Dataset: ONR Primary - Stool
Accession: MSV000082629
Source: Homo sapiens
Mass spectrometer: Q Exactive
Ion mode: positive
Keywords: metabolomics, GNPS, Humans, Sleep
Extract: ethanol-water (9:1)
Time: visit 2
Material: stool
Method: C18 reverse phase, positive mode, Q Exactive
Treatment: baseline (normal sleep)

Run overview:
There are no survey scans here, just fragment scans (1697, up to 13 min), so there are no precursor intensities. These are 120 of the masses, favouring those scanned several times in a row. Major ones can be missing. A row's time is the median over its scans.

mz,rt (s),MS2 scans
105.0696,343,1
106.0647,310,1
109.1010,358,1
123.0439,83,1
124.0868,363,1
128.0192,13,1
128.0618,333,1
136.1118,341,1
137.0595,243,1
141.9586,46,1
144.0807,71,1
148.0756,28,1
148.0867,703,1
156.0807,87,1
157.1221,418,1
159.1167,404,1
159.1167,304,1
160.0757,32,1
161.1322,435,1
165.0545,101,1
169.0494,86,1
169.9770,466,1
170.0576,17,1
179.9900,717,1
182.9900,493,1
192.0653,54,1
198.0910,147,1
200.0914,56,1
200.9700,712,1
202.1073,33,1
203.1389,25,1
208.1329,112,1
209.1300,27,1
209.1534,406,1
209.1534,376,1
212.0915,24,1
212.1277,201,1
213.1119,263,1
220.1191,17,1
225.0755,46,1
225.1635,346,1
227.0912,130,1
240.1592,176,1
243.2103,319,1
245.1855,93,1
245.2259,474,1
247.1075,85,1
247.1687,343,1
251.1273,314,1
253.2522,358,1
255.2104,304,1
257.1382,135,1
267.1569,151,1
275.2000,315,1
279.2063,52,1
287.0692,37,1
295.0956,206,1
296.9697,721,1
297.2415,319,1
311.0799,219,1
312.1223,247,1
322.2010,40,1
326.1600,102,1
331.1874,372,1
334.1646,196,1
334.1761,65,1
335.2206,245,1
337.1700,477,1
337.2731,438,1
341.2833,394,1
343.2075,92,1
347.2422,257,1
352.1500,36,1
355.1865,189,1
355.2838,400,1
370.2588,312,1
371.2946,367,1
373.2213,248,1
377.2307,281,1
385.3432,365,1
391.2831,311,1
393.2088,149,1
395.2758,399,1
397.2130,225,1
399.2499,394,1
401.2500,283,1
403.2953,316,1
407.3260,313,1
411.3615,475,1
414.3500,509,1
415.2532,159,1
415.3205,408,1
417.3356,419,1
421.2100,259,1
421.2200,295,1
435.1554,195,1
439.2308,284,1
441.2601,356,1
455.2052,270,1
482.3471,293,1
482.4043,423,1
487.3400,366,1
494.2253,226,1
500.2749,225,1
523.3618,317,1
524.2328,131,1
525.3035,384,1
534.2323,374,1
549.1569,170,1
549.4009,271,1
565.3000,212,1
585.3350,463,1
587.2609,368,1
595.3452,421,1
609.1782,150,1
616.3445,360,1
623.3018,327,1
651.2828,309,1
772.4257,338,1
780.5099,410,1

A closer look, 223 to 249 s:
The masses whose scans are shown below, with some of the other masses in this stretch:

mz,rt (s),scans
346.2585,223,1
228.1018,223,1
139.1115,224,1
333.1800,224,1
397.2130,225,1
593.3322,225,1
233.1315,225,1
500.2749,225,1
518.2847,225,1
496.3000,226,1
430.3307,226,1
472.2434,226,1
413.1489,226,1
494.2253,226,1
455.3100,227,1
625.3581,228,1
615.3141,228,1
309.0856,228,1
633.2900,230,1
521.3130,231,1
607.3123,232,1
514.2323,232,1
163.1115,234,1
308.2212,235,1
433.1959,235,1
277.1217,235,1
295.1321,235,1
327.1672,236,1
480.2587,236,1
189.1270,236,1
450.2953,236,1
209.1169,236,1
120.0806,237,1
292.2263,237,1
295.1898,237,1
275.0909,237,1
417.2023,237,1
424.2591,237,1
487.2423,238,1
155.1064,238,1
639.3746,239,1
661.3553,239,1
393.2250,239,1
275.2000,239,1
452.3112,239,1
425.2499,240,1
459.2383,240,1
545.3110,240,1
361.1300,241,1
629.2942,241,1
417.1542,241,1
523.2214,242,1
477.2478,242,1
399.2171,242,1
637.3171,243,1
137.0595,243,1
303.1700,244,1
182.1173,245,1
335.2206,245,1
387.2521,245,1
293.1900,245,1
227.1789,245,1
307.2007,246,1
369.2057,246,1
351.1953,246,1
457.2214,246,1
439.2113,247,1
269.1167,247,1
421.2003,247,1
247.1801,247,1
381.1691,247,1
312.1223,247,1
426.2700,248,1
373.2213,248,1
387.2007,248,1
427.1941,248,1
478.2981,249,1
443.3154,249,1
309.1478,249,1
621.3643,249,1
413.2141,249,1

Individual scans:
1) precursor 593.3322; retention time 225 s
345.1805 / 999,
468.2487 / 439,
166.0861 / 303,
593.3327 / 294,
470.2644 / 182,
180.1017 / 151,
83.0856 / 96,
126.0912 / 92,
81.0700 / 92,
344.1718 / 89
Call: [M+H]+ of C33H44N4O6; best candidate, uncertain: Urobilinogen, CCC1=C(C)C(Cc2[nH]c(Cc3[nH]c(CC4NC(=O)C(C)=C4CC)c(C)c3CCC(=O)O)c(CCC(=O)O)c2C)NC1=O. (p = 0.54). Class: Tetrapyrroles and derivatives.
Chance of each structure for C33H44N4O6 [M+H]+:
- Urobilinogen, CCC1=C(C)C(Cc2[nH]c(Cc3[nH]c(CC4NC(=O)C(C)=C4CC)c(C)c3CCC(=O)O)c(CCC(=O)O)c2C)NC1=O 0.54
- none of these 0.46
Peak assignments:
- 81.0700 C6H9+
- 83.0856 C6H11+
- 126.0912 C7H12NO+
- 166.0861 C9H12NO2+
- 180.1017 C10H14NO2+
- 345.1805 C19H25N2O4+
- 468.2487 C26H34N3O5+ (C7H11NO lost)
- 470.2644 C26H36N3O5+ (C7H9NO lost)
- 593.3327 C33H45N4O6+ (precursor)

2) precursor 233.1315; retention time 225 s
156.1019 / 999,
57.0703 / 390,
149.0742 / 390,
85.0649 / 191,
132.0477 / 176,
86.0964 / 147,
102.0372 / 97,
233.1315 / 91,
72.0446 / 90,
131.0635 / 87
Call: C10H21N2O2S+; most likely C10H20N2O2S as [M+H]+. No structure assigned. (p = 0.99). Class: Carboxylic acids and derivatives.
Chance of each structure for C10H20N2O2S [M+H]+:
- CCC(C)C(=O)NCCC(=O)NCCS (in silico) 0.15
- none of these 0.85
Peak assignments:
- 57.0703 C4H9+ (C6H12N2O2S lost)
- 72.0446 C3H6NO+ (C7H15NOS lost)
- 85.0649 C5H9O+ (C5H12N2OS lost)
- 86.0964 C5H12N+ (C5H9NO2S lost)
- 102.0372 C4H8NS+ (C6H13NO2 lost)
- 131.0635 C5H11N2S+ (C5H10O2 lost)
- 132.0477 C5H10NOS+ (C5H11NO lost)
- 149.0742 C5H13N2OS+ (C5H8O lost)
- 156.1019 C8H14NO2+ (C2H7NS lost)
- 233.1315 C10H21N2O2S+ (precursor)

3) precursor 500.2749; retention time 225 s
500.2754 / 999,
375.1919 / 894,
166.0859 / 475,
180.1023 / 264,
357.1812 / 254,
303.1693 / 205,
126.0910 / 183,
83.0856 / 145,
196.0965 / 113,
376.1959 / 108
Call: Fragments with one fitting formula: 126.0910 C7H12NO+, 83.0856 C6H11+. Formula candidates: C27H38N3O6+, score 0.41.

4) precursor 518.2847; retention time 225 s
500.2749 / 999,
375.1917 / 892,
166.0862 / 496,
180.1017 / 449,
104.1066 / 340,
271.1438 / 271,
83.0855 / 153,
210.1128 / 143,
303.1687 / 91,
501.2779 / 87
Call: Probably PC 15:0, C23H46NO8P, as [M+Na]+. This ion alone may not settle the call. (p = 0.89).
Peak assignments:
- 83.0855 C6H11+
- 104.1066 C5H14NO+
- 166.0862 C9H12NO2+
- 180.1017 C10H14NO2+
- 210.1128 C11H16NO3+
- 271.1438 C12H25NaO3P+
- 303.1687 C13H29NaO4P+
- 500.2749 C23H44NNaO7P+ (H2O lost)

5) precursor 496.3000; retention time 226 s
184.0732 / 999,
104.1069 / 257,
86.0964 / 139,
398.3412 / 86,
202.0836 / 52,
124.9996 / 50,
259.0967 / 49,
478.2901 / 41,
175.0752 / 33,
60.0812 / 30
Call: [M+H]+ of PC 15:0, C23H46NO8P. (p = 0.93).
Peak assignments:
- 86.0964 C5H12N+
- 104.1069 C5H14NO+
- 124.9996 C2H6O4P+
- 184.0732 C5H15NO4P+
- 202.0836 C5H17NO5P+
- 259.0967 C15H15O4+

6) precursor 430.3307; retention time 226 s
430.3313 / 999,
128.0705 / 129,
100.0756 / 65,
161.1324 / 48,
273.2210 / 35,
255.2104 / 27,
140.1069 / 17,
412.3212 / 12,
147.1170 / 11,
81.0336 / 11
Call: Composition C27H44NO3+; not identified further. (p = 1.00). Class: Steroids and steroid derivatives.
Peak assignments:
- 81.0336 C5H5O+
- 100.0756 C5H10NO+
- 128.0705 C6H10NO2+
- 140.1069 C8H14NO+
- 147.1170 C11H15+
- 161.1324 C12H17+
- 255.2104 C19H27+ (C8H17NO3 lost)
- 273.2210 C19H29O+ (C8H15NO2 lost)
- 412.3212 C27H42NO2+ (H2O lost)
- 430.3313 C27H44NO3+ (precursor)

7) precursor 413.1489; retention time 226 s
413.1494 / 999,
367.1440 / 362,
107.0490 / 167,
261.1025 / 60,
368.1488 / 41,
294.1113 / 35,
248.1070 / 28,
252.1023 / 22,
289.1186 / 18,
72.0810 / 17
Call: C25H21N2O4+; most likely C25H20N2O4 as [M+H]+. No structure assigned. (p = 0.80).
Peak assignments:
- 72.0810 C4H10N+
- 107.0490 C7H7O+
- 248.1070 C17H14NO+ (C8H7NO3 lost)
- 252.1023 C16H14NO2+ (C9H7NO2 lost)
- 261.1025 C17H13N2O+ (C8H8O3 lost)
- 294.1113 C18H16NO3+ (C7H5NO lost)
- 367.1440 C24H19N2O2+ (CH2O2 lost)
- 413.1494 C25H21N2O4+ (precursor)

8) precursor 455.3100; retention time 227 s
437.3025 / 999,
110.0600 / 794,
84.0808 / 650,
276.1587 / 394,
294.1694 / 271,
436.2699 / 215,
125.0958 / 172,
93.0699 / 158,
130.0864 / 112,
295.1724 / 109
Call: Tentative composition C24H43N2O6+. (p = 0.64).
Peak assignments:
- 84.0808 C5H10N+
- 93.0699 C7H9+
- 110.0600 C6H8NO+
- 125.0958 C8H13O+
- 130.0864 C6H12NO2+
- 294.1694 C16H24NO4+ (C8H19NO2 lost)
- 437.3025 C24H41N2O5+ (H2O lost)

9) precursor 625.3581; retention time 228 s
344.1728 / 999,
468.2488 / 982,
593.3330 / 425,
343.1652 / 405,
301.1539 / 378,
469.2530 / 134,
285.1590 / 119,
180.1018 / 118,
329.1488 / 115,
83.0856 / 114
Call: C34H49N4O7+; most likely C34H48N4O7 as [M+H]+. No structure assigned. (p = 0.98). Class: Tetrapyrroles and derivatives.
Peak assignments:
- 83.0856 C6H11+
- 180.1018 C10H14NO2+
- 285.1590 C17H21N2O2+
- 301.1539 C17H21N2O3+
- 329.1488 C18H21N2O4+
- 343.1652 C19H23N2O4+
- 344.1728 C19H24N2O4+•
- 468.2488 C26H34N3O5+ (C8H15NO2 lost)
- 593.3330 C33H45N4O6+ (CH4O lost)

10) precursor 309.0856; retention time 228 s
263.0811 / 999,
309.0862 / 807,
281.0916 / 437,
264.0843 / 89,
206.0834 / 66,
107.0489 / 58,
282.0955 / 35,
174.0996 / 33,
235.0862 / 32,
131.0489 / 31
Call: [M+H]+ of C17H12N2O4, probably Flazin, O=C(O)c1cc2c([nH]c3ccccc32)c(-c2ccc(CO)o2)n1. (p = 0.73).
Chance of each structure for C17H12N2O4 [M+H]+:
- Flazin, O=C(O)c1cc2c([nH]c3ccccc32)c(-c2ccc(CO)o2)n1 0.73
- none of these 0.27
Peak assignments:
- 107.0489 C7H7O+
- 263.0811 C16H11N2O2+ (CH2O2 lost)
- 281.0916 C16H13N2O3+ (CO lost)
- 309.0862 C17H13N2O4+ (precursor)

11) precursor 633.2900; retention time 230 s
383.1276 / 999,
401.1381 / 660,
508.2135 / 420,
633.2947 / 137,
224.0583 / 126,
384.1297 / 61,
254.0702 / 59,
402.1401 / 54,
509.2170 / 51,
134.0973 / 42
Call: Formula C33H35F3N8O2 ([M+H]+), rings plus double bonds: 19. No structure assigned.
Peak assignments:
- 224.0583 C8H7FN5O2+
- 383.1276 C21H14FN7+•
- 508.2135 C30H27FN5O2+ (C3H9F2N3 lost)
- 633.2947 C33H36F3N8O2+ (precursor)

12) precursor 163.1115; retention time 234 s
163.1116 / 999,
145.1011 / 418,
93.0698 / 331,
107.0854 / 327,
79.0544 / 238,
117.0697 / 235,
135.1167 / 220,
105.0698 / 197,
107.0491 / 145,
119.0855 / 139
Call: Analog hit: Dihydrojasmonic Acid | CCCCCC1C(=O)CCC1CC(=O)O | [M+H-2H2O]+ | delta -14.0157 | -CH2. Ion formula C11H15O+. The scaffold is a hypothesis.
Peak assignments:
- 79.0544 C6H7+ (C5H8O lost)
- 93.0698 C7H9+ (C4H6O lost)
- 105.0698 C8H9+ (C3H6O lost)
- 107.0491 C7H7O+ (C4H8 lost)
- 107.0854 C8H11+ (C3H4O lost)
- 117.0697 C9H9+ (C2H6O lost)
- 119.0855 C9H11+ (C2H4O lost)
- 135.1167 C10H15+ (CO lost)
- 145.1011 C11H13+ (H2O lost)
- 163.1116 C11H15O+ (precursor)

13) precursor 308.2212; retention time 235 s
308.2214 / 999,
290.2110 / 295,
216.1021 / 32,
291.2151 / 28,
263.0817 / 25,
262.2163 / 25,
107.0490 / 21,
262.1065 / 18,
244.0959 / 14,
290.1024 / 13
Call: C18H30NO3+; most likely C18H29NO3 as [M+H]+. No structure assigned. (p = 0.94).
Chance of each structure for C18H29NO3 [M+H]+:
- 1-hydroxy-12-(5-hydroxy-6-methylpyridin-2-yl)dodecan-6-one, Cc1nc(CCCCCCC(=O)CCCCCO)ccc1O 0.06
- 12-(4-hydroxyanilino)dodecanoic acid, O=C(O)CCCCCCCCCCCNc1ccc(O)cc1 0.04
- O=C(O)CC1(CN2CC3(CCCCC3)CC2=O)CCCCC1 0.03
- none of these 0.87
Peak assignments:
- 107.0490 C7H7O+
- 262.2163 C17H28NO+ (CH2O2 lost)
- 290.2110 C18H28NO2+ (H2O lost)
- 308.2214 C18H30NO3+ (precursor)

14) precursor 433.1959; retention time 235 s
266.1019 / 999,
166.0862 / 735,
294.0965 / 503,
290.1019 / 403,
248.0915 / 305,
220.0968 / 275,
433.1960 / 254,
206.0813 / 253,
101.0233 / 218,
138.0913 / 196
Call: Composition C22H29N2O7+; not identified further. (p = 0.98).
Peak assignments:
- 101.0233 C4H5O3+
- 138.0913 C8H12NO+
- 166.0862 C9H12NO2+
- 206.0813 C11H12NO3+
- 220.0968 C12H14NO3+
- 248.0915 C13H14NO4+ (C9H15NO3 lost)
- 266.1019 C13H16NO5+ (C9H13NO2 lost)
- 290.1019 C15H16NO5+ (C7H13NO2 lost)
- 294.0965 C14H16NO6+ (C8H13NO lost)
- 433.1960 C22H29N2O7+ (precursor)

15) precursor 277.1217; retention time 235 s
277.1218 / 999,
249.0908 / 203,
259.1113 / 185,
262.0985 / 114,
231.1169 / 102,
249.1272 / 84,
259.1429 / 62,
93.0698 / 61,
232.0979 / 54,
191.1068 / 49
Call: Composition C19H17O2+; not identified further. (p = 1.00).
Peak assignments:
- 93.0698 C7H9+ (C12H8O2 lost)
- 231.1169 C18H15+ (CH2O2 lost)
- 249.0908 C17H13O2+ (C2H4 lost)
- 249.1272 C18H17O+ (CO lost)
- 259.1113 C19H15O+ (H2O lost)
- 262.0985 C18H14O2+•
- 277.1218 C19H17O2+ (precursor)

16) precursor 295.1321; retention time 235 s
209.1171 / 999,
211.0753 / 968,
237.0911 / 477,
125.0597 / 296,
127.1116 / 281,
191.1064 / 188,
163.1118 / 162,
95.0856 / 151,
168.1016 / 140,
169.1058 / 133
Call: Composition C19H19O3+; not identified further. (p = 0.96).
Peak assignments:
- 95.0856 C7H11+
- 125.0597 C7H9O2+ (C12H10O lost)
- 163.1118 C11H15O+ (C8H4O2 lost)
- 191.1064 C12H15O2+ (C7H4O lost)
- 211.0753 C14H11O2+ (C5H8O lost)
- 237.0911 C16H13O2+ (C3H6O lost)

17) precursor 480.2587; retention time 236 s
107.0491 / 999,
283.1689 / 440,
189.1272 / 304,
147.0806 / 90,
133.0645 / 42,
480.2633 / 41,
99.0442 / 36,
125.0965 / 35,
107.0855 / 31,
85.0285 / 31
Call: C25H34O8, seen as [M+NH4]+. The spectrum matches 2-[1,7-bis(4-hydroxyphenyl)heptan-3-yloxy]-6-(hydroxymethyl)oxane-3,4,5-triol, OCC1OC(OC(CCCCc2ccc(O)cc2)CCc2ccc(O)cc2)C(O)C(O)C1O (MSI level 2). Regioisomers cannot be ruled out by MS2. Class: Phenylpropanoids and polyketides / Diarylheptanoids.
Peak assignments:
- 85.0285 C4H5O2+
- 107.0491 C7H7O+
- 133.0645 C9H9O+
- 147.0806 C10H11O+
- 189.1272 C13H17O+
- 283.1689 C19H23O2+ (C6H15NO6 lost)
- 480.2633 C25H38NO8+ (precursor)

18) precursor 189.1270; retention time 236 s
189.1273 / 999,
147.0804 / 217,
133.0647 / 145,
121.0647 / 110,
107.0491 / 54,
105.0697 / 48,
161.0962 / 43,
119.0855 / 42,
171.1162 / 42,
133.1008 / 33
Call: Composition C13H17O+; not identified further. (p = 1.00).
Peak assignments:
- 105.0697 C8H9+ (C5H8O lost)
- 107.0491 C7H7O+ (C6H10 lost)
- 119.0855 C9H11+ (C4H6O lost)
- 121.0647 C8H9O+ (C5H8 lost)
- 133.0647 C9H9O+ (C4H8 lost)
- 133.1008 C10H13+ (C3H4O lost)
- 147.0804 C10H11O+ (C3H6 lost)
- 161.0962 C11H13O+ (C2H4 lost)
- 171.1162 C13H15+ (H2O lost)
- 189.1273 C13H17O+ (precursor)

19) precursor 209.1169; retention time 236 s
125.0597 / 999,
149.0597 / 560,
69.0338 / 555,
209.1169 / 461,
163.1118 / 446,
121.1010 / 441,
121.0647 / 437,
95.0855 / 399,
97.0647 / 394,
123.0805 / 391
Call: Composition C12H17O3+; not identified further. Possibly formed in the source. (p = 1.00).
Peak assignments:
- 69.0338 C4H5O+ (C8H12O2 lost)
- 95.0855 C7H11+ (C5H6O3 lost)
- 97.0647 C6H9O+ (C6H8O2 lost)
- 121.0647 C8H9O+ (C4H8O2 lost)
- 121.1010 C9H13+ (C3H4O3 lost)
- 123.0805 C8H11O+ (C4H6O2 lost)
- 125.0597 C7H9O2+ (C5H8O lost)
- 149.0597 C9H9O2+ (C3H8O lost)
- 163.1118 C11H15O+ (CH2O2 lost)
- 209.1169 C12H17O3+ (precursor)

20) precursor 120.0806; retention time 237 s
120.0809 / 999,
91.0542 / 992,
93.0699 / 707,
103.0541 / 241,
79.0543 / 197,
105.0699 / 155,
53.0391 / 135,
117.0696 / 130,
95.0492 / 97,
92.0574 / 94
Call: Composition C8H10N+; not identified further. (p = 1.00).
Peak assignments:
- 53.0391 C4H5+ (C4H5N lost)
- 79.0543 C6H7+ (C2H3N lost)
- 91.0542 C7H7+ (CH3N lost)
- 93.0699 C7H9+ (HCN lost)
- 103.0541 C8H7+ (NH3 lost)
- 120.0809 C8H10N+ (precursor)

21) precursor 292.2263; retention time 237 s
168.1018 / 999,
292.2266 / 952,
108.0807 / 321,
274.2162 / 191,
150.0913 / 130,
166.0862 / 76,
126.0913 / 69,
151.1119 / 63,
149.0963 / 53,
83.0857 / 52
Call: Composition C18H30NO2+; not identified further. (p = 0.98).
Peak assignments:
- 83.0857 C6H11+
- 149.0963 C10H13O+ (C8H17NO lost)
- 150.0913 C9H12NO+ (C9H18O lost)
- 151.1119 C10H15O+ (C8H15NO lost)
- 166.0862 C9H12NO2+ (C9H18 lost)
- 168.1018 C9H14NO2+ (C9H16 lost)
- 274.2162 C18H28NO+ (H2O lost)
- 292.2266 C18H30NO2+ (precursor)

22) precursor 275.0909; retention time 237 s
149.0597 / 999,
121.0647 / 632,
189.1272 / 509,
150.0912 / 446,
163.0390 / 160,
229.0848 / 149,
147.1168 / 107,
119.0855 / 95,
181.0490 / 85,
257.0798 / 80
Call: Precursor loses CH2O2 to 229.0848. Fragments with one fitting formula: 147.1168 C11H15+, 121.0647 C8H9O+, 119.0855 C9H11+.

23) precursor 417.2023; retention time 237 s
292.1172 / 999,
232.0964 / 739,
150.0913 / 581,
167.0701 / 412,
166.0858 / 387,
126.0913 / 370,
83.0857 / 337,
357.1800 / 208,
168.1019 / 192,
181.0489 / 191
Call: Tentative composition C22H29N2O6+. (p = 0.56).
Peak assignments:
- 83.0857 C6H11+
- 126.0913 C7H12NO+
- 150.0913 C9H12NO+
- 166.0858 C9H12NO2+
- 167.0701 C9H11O3+
- 168.1019 C9H14NO2+
- 181.0489 C9H9O4+
- 232.0964 C13H14NO3+ (C9H15NO3 lost)
- 292.1172 C15H18NO5+ (C7H11NO lost)
- 357.1800 C20H25N2O4+ (C2H4O2 lost)

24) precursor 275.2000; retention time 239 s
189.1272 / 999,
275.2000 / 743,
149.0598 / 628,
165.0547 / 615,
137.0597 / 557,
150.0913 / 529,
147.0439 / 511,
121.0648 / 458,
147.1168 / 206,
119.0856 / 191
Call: Composition C18H27O2+; not identified further. (p = 0.99).
Peak assignments:
- 119.0856 C9H11+ (C9H16O2 lost)
- 121.0648 C8H9O+ (C10H18O lost)
- 137.0597 C8H9O2+ (C10H18 lost)
- 147.0439 C9H7O2+ (C9H20 lost)
- 147.1168 C11H15+ (C7H12O2 lost)
- 149.0598 C9H9O2+ (C9H18 lost)
- 189.1272 C13H17O+ (C5H10O lost)
- 275.2000 C18H27O2+ (precursor)

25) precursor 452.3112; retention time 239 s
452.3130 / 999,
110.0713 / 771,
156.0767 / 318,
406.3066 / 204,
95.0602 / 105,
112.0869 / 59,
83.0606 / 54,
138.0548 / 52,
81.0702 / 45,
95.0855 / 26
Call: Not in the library, but it fragments like FA 18:2 amide of histidine offset by +34.0055 = +H2O2. Likely C24H41N3O5, observed as [M+H]+. Suggests two hydroxyls across a double bond. The scaffold is a hypothesis.
Peak assignments:
- 81.0702 C6H9+
- 83.0606 C4H7N2+
- 95.0602 C5H7N2+
- 95.0855 C7H11+
- 110.0713 C5H8N3+
- 112.0869 C5H10N3+
- 156.0767 C6H10N3O2+
- 406.3066 C23H40N3O3+ (CH2O2 lost)
- 452.3130 C24H42N3O5+ (precursor)

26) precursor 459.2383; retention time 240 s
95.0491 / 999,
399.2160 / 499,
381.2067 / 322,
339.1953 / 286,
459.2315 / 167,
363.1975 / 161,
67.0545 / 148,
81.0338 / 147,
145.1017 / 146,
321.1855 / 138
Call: Composition C26H35O7+; not identified further. (p = 1.00).
Peak assignments:
- 67.0545 C5H7+
- 81.0338 C5H5O+
- 95.0491 C6H7O+
- 145.1017 C11H13+
- 321.1855 C22H25O2+ (C4H10O5 lost)
- 339.1953 C22H27O3+ (C4H8O4 lost)
- 381.2067 C24H29O4+ (C2H6O3 lost)
- 399.2160 C24H31O5+ (C2H4O2 lost)

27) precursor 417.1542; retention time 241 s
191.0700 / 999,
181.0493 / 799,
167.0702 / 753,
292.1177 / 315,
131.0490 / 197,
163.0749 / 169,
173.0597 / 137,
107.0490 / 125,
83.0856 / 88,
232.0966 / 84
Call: Composition C22H25O8+; not identified further. (p = 0.97).
Peak assignments:
- 83.0856 C6H11+
- 107.0490 C7H7O+
- 131.0490 C9H7O+
- 163.0749 C10H11O2+
- 167.0702 C9H11O3+
- 173.0597 C11H9O2+
- 181.0493 C9H9O4+
- 191.0700 C11H11O3+

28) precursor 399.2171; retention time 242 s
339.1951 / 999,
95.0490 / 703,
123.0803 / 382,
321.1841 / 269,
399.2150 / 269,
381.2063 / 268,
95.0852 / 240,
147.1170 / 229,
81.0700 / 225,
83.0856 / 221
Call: Precursor loses H2O to 381.2063. Fragments with one fitting formula: 147.1170 C11H15+, 123.0803 C8H11O+, 95.0852 C7H11+, 95.0490 C6H7O+, 83.0856 C6H11+, 81.0700 C6H9+.

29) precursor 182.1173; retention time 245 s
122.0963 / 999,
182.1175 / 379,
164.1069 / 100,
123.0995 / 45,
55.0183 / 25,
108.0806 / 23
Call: Composition C10H16NO2+; not identified further. (p = 1.00).
Peak assignments:
- 122.0963 C8H12N+ (C2H4O2 lost)
- 164.1069 C10H14NO+ (H2O lost)
- 182.1175 C10H16NO2+ (precursor)

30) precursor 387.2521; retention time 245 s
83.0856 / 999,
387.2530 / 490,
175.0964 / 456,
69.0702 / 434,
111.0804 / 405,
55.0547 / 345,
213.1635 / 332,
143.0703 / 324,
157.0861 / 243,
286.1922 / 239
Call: Tentative composition C24H35O4+. (p = 0.70).
Peak assignments:
- 55.0547 C4H7+
- 69.0702 C5H9+
- 83.0856 C6H11+
- 111.0804 C7H11O+
- 143.0703 C7H11O3+
- 157.0861 C8H13O3+
- 175.0964 C8H15O4+
- 213.1635 C16H21+ (C8H14O4 lost)
- 286.1922 C19H26O2+•
- 387.2530 C24H35O4+ (precursor)

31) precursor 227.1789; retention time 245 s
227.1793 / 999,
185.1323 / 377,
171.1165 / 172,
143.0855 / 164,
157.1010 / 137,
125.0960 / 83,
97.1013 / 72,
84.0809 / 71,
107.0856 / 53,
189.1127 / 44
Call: Precursor loses C3H6 to 185.1323, C4H8 to 171.1165. Fragments with one fitting formula: 171.1165 C13H15+, 157.1010 C12H13+, 143.0855 C11H11+, 107.0856 C8H11+, 97.1013 C7H13+.

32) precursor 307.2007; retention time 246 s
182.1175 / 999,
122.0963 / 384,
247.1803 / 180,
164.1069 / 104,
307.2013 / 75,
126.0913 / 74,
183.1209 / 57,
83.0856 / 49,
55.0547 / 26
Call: Tentative composition C17H27N2O3+. (p = 0.51).
Peak assignments:
- 83.0856 C6H11+
- 122.0963 C8H12N+ (C9H15NO3 lost)
- 126.0913 C7H12NO+ (C10H15NO2 lost)
- 164.1069 C10H14NO+ (C7H13NO2 lost)
- 182.1175 C10H16NO2+ (C7H11NO lost)
- 247.1803 C15H23N2O+ (C2H4O2 lost)
- 307.2013 C17H27N2O3+ (precursor)

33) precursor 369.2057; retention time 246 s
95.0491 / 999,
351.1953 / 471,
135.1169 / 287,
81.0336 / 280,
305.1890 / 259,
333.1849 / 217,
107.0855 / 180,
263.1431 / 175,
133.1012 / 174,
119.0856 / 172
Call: Composition C23H29O4+; not identified further. (p = 0.99).
Peak assignments:
- 81.0336 C5H5O+
- 95.0491 C6H7O+
- 107.0855 C8H11+
- 119.0856 C9H11+
- 133.1012 C10H13+
- 135.1169 C10H15+
- 263.1431 C19H19O+ (C4H10O3 lost)
- 305.1890 C22H25O+ (CH2O2 + H2O lost)
- 333.1849 C23H25O2+ (2 H2O lost)
- 351.1953 C23H27O3+ (H2O lost)

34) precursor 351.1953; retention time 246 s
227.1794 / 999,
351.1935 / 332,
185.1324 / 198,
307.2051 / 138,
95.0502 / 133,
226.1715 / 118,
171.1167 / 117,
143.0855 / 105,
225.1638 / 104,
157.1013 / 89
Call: Composition C23H27O3+; not identified further. This ion alone may not settle the call. (p = 0.95).
Peak assignments:
- 143.0855 C11H11+
- 157.1013 C12H13+ (C11H14O3 lost)
- 171.1167 C13H15+ (C10H12O3 lost)
- 185.1324 C14H17+ (C9H10O3 lost)
- 225.1638 C17H21+ (C6H6O3 lost)
- 226.1715 C17H22+•
- 227.1794 C17H23+ (C6H4O3 lost)
- 307.2051 C22H27O+ (CO2 lost)
- 351.1935 C23H27O3+ (precursor)

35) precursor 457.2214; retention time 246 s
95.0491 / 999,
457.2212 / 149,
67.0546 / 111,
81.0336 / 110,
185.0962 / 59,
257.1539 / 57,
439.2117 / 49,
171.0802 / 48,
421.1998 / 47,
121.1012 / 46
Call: Composition C26H33O7+; not identified further. (p = 1.00).
Peak assignments:
- 67.0546 C5H7+
- 81.0336 C5H5O+
- 95.0491 C6H7O+
- 121.1012 C9H13+
- 171.0802 C12H11O+
- 185.0962 C13H13O+
- 257.1539 C17H21O2+
- 421.1998 C26H29O5+ (2 H2O lost)
- 439.2117 C26H31O6+ (H2O lost)
- 457.2212 C26H33O7+ (precursor)

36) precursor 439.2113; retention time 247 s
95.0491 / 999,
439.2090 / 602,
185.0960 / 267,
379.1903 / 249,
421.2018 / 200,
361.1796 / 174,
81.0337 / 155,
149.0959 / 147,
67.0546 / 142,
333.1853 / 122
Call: Composition C26H31O6+; not identified further. (p = 1.00).
Peak assignments:
- 67.0546 C5H7+
- 81.0337 C5H5O+
- 95.0491 C6H7O+
- 149.0959 C10H13O+
- 185.0960 C13H13O+
- 333.1853 C23H25O2+ (C3H6O4 lost)
- 361.1796 C24H25O3+ (C2H6O3 lost)
- 379.1903 C24H27O4+ (C2H4O2 lost)
- 421.2018 C26H29O5+ (H2O lost)
- 439.2090 C26H31O6+ (precursor)

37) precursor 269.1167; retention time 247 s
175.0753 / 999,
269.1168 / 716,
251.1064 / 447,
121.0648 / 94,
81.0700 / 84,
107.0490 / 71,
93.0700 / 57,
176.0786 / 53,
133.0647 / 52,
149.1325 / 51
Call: Composition C17H17O3+; not identified further. (p = 1.00).
Peak assignments:
- 81.0700 C6H9+ (C11H8O3 lost)
- 93.0700 C7H9+ (C10H8O3 lost)
- 107.0490 C7H7O+ (C10H10O2 lost)
- 121.0648 C8H9O+ (C9H8O2 lost)
- 133.0647 C9H9O+ (C8H8O2 lost)
- 175.0753 C11H11O2+ (C6H6O lost)
- 251.1064 C17H15O2+ (H2O lost)
- 269.1168 C17H17O3+ (precursor)

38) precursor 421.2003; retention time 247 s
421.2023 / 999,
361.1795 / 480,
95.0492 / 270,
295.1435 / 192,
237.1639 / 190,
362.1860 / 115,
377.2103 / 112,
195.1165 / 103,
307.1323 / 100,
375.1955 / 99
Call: Composition C26H29O5+; not identified further. (p = 0.94).
Peak assignments:
- 95.0492 C6H7O+
- 195.1165 C15H15+
- 237.1639 C18H21+ (C8H8O5 lost)
- 307.1323 C20H19O3+ (C6H10O2 lost)
- 361.1795 C24H25O3+ (C2H4O2 lost)
- 375.1955 C25H27O3+ (CH2O2 lost)
- 377.2103 C25H29O3+ (CO2 lost)
- 421.2023 C26H29O5+ (precursor)

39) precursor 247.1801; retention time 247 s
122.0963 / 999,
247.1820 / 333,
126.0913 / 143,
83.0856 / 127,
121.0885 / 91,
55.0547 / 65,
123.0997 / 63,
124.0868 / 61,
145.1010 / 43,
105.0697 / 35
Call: Composition C15H23N2O+; not identified further. (p = 0.98).
Peak assignments:
- 55.0547 C4H7+ (C11H16N2O lost)
- 83.0856 C6H11+ (C9H12N2O lost)
- 122.0963 C8H12N+ (C7H11NO lost)
- 126.0913 C7H12NO+ (C8H11N lost)
- 145.1010 C11H13+ (C4H10N2O lost)
- 247.1820 C15H23N2O+ (precursor)

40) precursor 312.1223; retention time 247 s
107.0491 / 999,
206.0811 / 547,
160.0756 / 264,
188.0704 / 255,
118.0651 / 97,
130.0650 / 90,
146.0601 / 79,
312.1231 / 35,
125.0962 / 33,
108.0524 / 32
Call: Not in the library, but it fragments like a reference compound (O=C(O)C(Cc1c[nH]c2ccccc12)NCc1ccccc1O) offset by +0.9840 = +O -HN. Formula C18H17NO4, [M+H]+. The link is tentative.
Peak assignments:
- 107.0491 C7H7O+
- 118.0651 C8H8N+ (C10H10O4 lost)
- 130.0650 C9H8N+ (C9H10O4 lost)
- 146.0601 C9H8NO+ (C9H10O3 lost)
- 160.0756 C10H10NO+ (C8H8O3 lost)
- 188.0704 C11H10NO2+ (C7H8O2 lost)
- 206.0811 C11H12NO3+ (C7H6O lost)
- 312.1231 C18H18NO4+ (precursor)

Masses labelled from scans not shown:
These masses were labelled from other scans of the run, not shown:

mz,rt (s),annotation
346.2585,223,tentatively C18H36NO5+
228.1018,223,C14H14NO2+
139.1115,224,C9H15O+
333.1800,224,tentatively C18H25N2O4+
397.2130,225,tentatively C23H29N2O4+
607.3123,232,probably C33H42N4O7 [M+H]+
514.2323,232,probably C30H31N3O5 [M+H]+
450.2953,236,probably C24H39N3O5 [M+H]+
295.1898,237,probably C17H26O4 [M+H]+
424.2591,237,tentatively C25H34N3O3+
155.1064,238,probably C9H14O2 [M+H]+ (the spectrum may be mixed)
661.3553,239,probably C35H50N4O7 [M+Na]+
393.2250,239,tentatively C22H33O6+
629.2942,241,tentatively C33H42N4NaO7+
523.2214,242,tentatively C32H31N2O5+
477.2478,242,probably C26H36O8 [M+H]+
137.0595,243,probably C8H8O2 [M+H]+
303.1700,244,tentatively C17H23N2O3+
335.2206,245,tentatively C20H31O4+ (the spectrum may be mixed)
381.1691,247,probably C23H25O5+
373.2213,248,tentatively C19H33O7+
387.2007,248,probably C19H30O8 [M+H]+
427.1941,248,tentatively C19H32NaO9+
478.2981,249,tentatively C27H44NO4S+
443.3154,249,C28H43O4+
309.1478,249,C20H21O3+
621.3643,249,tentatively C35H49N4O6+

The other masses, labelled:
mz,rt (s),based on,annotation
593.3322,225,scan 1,"tentatively Urobilinogen, C33H44N4O6 [M+H]+"
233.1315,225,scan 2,probably C10H20N2O2S [M+H]+
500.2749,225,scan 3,unknown
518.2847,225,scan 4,"likely PC 15:0, C23H46NO8P [M+Na]+"
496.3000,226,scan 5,"PC 15:0, C23H46NO8P [M+H]+"
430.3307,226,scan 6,C27H44NO3+
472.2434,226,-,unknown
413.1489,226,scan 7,probably C25H20N2O4 [M+H]+
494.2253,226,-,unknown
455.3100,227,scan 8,tentatively C24H43N2O6+
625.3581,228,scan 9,probably C34H48N4O7 [M+H]+
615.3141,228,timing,probably [M+Na]+ of the molecule that gives 593.3322 (tentatively Urobilinogen)
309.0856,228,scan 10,"likely Flazin, C17H12N2O4 [M+H]+"
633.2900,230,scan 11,probably C33H35F3N8O2 [M+H]+
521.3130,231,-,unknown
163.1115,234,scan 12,C11H15O+
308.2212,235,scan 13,probably C18H29NO3 [M+H]+
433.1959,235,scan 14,C22H29N2O7+
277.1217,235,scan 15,C19H17O2+
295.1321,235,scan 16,C19H19O3+
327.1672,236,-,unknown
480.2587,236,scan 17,"putatively 2-[1,7-bis(4-hydroxyphenyl)heptan-3-yloxy]-6-(hydroxymethyl)oxane-3,4,5-triol or an isomer, C25H34O8 [M+NH4]+"
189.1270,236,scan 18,C13H17O+
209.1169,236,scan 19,C12H17O3+
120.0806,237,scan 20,C8H10N+
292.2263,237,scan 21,C18H30NO2+
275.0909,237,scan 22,unknown
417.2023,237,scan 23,tentatively C22H29N2O6+
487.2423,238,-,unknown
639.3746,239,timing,probably [M+H]+ of the molecule that gives 661.3553 (C35H50N4O7)
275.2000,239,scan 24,C18H27O2+
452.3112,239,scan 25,probably C24H41N3O5 [M+H]+
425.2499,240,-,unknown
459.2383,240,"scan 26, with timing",probably [M+H-H2O]+ of the molecule that gives 477.2478 (C26H36O8)
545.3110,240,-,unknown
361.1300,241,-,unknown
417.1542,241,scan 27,C22H25O8+
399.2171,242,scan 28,unknown
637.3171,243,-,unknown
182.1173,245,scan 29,C10H16NO2+
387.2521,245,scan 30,tentatively C24H35O4+
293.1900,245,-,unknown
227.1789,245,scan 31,unknown
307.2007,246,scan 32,tentatively C17H27N2O3+
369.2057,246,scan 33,C23H29O4+
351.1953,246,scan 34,probably C23H27O3+
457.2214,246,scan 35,C26H33O7+
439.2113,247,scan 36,C26H31O6+
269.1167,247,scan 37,C17H17O3+
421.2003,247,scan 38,C26H29O5+
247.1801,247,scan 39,C15H23N2O+
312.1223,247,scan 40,probably C18H17NO4 [M+H]+
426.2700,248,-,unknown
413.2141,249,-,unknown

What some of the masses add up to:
- At 225 s, 2 masses probably come from one molecule, tentatively Urobilinogen (C33H44N4O6): 593.3322 [M+H]+ and 615.3141 [M+Na]+.
- At 239 s, 2 masses probably come from one molecule, C35H50N4O7: 661.3553 [M+Na]+ and 639.3746 [M+H]+.
- At 242 s, 2 masses probably come from one molecule, C26H36O8: 477.2478 [M+H]+ and 459.2383 [M+H-H2O]+.